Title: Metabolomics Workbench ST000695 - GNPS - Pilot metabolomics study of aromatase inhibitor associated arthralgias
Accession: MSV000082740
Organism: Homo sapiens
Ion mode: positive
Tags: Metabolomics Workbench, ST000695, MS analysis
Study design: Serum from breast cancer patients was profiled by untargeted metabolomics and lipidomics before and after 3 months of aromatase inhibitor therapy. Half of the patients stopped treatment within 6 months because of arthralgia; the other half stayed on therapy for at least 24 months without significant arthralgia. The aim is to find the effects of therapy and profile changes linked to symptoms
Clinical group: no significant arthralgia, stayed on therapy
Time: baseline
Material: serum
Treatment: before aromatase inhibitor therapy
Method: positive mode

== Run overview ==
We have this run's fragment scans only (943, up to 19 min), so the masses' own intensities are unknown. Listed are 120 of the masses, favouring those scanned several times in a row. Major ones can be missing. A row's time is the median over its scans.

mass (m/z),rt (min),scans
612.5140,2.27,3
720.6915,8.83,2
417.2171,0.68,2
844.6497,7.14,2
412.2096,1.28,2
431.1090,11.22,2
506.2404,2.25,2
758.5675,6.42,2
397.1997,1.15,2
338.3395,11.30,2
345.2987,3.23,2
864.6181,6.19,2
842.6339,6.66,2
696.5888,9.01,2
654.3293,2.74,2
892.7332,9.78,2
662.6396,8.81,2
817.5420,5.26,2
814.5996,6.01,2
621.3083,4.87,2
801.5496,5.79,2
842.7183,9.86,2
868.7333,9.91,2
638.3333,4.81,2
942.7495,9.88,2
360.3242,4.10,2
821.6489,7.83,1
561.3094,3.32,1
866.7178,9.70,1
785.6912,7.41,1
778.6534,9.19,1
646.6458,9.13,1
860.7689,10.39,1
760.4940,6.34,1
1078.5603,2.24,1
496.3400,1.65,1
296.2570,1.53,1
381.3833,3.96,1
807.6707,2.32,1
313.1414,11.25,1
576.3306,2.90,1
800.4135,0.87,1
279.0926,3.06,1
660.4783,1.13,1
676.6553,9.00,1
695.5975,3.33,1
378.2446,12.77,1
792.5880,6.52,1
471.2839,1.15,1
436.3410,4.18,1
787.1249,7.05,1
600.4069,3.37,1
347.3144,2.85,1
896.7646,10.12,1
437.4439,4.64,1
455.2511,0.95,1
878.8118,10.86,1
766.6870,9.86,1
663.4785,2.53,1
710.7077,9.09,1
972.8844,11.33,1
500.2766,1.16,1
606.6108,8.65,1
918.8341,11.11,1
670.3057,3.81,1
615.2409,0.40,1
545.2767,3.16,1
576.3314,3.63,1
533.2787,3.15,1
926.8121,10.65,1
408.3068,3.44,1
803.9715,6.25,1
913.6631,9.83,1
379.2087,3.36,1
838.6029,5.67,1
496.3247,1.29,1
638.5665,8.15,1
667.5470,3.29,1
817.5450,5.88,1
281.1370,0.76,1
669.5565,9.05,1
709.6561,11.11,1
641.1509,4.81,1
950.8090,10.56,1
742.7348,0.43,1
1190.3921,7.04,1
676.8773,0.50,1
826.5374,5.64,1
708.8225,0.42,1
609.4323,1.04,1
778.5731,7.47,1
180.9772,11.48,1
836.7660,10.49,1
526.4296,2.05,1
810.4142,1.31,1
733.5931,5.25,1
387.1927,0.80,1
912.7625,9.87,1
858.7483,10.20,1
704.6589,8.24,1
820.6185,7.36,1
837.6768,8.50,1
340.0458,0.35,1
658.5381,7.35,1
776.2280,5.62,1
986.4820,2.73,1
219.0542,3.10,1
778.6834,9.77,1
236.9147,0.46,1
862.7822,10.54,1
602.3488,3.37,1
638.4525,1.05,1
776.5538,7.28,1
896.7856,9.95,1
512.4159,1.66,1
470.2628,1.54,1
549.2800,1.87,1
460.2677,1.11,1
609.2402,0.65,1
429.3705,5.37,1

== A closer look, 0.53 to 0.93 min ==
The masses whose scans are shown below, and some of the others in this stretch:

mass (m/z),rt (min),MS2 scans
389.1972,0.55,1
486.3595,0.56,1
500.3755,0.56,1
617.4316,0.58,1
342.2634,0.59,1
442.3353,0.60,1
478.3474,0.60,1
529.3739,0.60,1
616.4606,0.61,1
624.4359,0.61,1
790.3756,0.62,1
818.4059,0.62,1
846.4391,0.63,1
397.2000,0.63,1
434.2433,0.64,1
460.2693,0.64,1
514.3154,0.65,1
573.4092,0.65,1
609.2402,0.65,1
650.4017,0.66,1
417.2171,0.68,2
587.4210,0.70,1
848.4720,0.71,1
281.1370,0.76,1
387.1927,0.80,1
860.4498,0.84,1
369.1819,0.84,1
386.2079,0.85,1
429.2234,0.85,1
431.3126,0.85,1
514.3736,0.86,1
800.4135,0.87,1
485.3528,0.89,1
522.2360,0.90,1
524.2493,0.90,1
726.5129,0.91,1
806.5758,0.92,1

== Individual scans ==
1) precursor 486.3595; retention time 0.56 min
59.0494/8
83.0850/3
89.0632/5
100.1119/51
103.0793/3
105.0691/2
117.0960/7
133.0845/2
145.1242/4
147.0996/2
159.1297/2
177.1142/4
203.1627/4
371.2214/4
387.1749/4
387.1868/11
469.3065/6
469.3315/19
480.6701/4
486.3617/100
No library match. No confident formula. By mass alone: 100.1119 C6H14N+, 83.0850 C6H11+, 59.0494 C3H7O+.

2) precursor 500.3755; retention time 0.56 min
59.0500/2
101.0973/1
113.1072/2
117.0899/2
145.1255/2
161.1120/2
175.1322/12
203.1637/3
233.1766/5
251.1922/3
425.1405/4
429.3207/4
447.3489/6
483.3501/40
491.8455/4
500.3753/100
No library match. No confident formula. Losses from the precursor: NH3 to 483.3501. By mass alone: 59.0500 C3H7O+.

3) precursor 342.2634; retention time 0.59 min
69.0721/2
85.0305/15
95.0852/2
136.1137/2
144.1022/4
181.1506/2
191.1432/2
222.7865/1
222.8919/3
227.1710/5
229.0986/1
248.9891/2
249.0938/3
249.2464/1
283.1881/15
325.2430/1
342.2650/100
Best ion formula, uncertain: C19H36NO4+.

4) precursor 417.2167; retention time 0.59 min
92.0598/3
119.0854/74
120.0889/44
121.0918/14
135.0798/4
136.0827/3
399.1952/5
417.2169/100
Best ion formula, uncertain: C26H29N2O3+. This ion alone may not settle the call.
Fragment ions: 417.2169 = C26H29N2O3+ (precursor); 135.0798 = C9H11O+; 119.0854 = C9H11+

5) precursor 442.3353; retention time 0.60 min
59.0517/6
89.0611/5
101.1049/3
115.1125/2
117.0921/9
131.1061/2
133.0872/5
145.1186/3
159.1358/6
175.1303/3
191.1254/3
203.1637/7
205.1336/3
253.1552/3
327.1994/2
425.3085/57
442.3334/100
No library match. Tentative formulas, best first: C25H48NO3S+ 0.09. By mass alone: 117.0921 C6H13O2+, 89.0611 C4H9O2+.

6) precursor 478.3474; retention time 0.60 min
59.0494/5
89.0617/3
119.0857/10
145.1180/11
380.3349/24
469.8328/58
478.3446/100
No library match. No confident formula. By mass alone: 119.0857 C9H11+, 59.0494 C3H7O+.

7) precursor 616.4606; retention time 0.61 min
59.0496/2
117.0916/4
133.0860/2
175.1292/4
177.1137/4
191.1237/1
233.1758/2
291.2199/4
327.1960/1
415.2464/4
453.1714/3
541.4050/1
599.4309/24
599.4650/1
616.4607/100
Best ion formula, uncertain: C30H66NO11+. A better scan would help confirm this.

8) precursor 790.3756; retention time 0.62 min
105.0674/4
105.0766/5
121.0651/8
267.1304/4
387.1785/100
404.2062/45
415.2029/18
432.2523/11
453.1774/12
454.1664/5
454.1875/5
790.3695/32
Likely formula C22H26O6 ([2M+NH4]+, ion C44H56NO12+). This ion alone may not settle the call.
Fragment ions: 454.1875 = C25H28NO7+; 454.1664 = C28H24NO5+; 453.1774 = C22H29O10+; 432.2523 = C28H34NO3+; 404.2062 = C22H30NO6+; 387.1785 = C22H27O6+; 121.0651 = C8H9O+

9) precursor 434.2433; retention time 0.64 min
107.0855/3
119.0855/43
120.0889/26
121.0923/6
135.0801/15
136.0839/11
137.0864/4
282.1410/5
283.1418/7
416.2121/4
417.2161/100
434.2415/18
Best ion formula, uncertain: C26H32N3O3+. A better scan would help confirm this.
Fragment ions: 434.2415 = C26H32N3O3+ (precursor); 417.2161 = C26H29N2O3+ (NH3 lost); 135.0801 = C9H11O+; 119.0855 = C9H11+

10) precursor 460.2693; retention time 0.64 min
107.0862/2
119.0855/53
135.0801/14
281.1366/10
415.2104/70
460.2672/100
Best ion formula, uncertain: C26H38NO6+.
Fragment ions: 460.2672 = C26H38NO6+ (precursor); 415.2104 = C24H31O6+ (C2H7N lost); 135.0801 = C9H11O+; 119.0855 = C9H11+

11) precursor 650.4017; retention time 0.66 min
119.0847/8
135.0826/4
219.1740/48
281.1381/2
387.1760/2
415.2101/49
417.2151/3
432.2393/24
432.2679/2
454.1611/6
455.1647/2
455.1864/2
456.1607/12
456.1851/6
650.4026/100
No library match. Tentative formulas, best first: C39H56NO7+ 0.20.

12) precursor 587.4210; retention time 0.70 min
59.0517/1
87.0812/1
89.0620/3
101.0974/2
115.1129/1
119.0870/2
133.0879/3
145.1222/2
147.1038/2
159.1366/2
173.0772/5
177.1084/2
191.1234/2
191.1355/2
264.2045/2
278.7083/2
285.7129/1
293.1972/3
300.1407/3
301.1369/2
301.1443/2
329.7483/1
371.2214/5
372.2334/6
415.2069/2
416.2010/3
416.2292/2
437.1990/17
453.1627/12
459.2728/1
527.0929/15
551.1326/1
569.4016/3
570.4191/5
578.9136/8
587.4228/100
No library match. No confident formula. By mass alone: 119.0870 C9H11+, 115.1129 C7H15O+, 101.0974 C6H13O+.

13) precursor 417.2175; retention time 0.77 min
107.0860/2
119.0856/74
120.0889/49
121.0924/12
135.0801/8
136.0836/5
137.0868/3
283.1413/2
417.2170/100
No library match. Tentative formulas, best first: C23H33N2O3S+ 0.09. By mass alone: 119.0856 C9H11+.

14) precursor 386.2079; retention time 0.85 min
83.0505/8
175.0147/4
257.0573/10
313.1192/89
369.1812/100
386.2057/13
Best ion formula, uncertain: C19H33NO5P+.
Fragment ions: 386.2057 = C19H33NO5P+ (precursor); 369.1812 = C19H30O5P+ (NH3 lost); 313.1192 = C15H22O5P+ (C4H11N lost); 257.0573 = C11H14O5P+; 83.0505 = C5H7O+

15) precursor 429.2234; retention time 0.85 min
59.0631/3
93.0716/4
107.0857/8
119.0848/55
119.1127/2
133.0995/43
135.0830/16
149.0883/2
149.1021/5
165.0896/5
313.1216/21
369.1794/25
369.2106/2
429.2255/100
Ion formula C25H33O6+; adduct and structure open. A better scan would help confirm this.

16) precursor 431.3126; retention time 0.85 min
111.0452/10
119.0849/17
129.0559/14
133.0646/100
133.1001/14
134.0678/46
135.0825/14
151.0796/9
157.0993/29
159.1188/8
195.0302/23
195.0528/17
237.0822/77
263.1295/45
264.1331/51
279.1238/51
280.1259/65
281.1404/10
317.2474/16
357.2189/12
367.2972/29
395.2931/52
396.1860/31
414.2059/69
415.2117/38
Tentatively CC(CCCC(C)C1CCC2C3C(O)CC4=CC(=O)CCC4(C)C3CCC12C)C(=O)O (C27H42O4, [M+H]+).

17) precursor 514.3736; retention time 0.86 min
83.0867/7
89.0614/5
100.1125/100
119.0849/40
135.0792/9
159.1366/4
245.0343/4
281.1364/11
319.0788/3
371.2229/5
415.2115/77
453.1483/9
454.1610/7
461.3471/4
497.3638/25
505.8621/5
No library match. No confident formula. By mass alone: 100.1125 C6H14N+, 83.0867 C6H11+.

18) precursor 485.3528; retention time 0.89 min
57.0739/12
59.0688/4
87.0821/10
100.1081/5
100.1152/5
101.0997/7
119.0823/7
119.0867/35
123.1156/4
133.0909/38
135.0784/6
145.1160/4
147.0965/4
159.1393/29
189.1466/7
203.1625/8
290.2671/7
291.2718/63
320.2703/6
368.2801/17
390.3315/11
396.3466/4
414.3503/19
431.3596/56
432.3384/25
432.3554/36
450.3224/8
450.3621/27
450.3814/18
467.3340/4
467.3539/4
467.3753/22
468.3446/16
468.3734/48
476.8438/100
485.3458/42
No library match. No confident formula. By mass alone: 159.1393 C9H19O2+, 119.0867 C9H11+.

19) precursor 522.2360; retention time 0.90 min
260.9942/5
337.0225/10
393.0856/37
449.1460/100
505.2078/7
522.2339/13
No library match. Tentative formulas, best first: C23H40NO10S+ 0.16.

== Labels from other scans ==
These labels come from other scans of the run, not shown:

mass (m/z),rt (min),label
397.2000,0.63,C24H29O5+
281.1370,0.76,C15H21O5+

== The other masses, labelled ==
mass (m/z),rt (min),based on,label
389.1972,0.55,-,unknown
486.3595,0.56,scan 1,unknown
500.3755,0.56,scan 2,unknown
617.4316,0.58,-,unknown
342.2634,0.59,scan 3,tentatively C19H36NO4+
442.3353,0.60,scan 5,unknown
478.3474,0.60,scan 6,unknown
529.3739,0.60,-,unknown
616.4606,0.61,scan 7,tentatively C30H66NO11+
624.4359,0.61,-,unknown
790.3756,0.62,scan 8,probably C22H26O6 [2M+NH4]+
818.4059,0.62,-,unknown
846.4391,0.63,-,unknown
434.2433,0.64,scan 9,tentatively C26H32N3O3+
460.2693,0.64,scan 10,tentatively C26H38NO6+
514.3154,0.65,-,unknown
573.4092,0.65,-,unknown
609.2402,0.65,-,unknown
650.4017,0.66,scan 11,unknown
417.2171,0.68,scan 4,tentatively C26H29N2O3+
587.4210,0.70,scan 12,unknown
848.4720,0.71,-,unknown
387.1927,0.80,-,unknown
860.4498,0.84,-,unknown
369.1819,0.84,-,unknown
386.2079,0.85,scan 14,tentatively C19H33NO5P+
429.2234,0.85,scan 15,probably C25H33O6+
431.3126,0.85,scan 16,"tentatively CC(CCCC(C)C1CCC2C3C(O)CC4=CC(=O)CCC4(C)C3CCC12C)C(=O)O, C27H42O4 [M+H]+"
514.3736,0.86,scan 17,unknown
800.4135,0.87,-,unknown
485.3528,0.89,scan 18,unknown
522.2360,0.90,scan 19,unknown
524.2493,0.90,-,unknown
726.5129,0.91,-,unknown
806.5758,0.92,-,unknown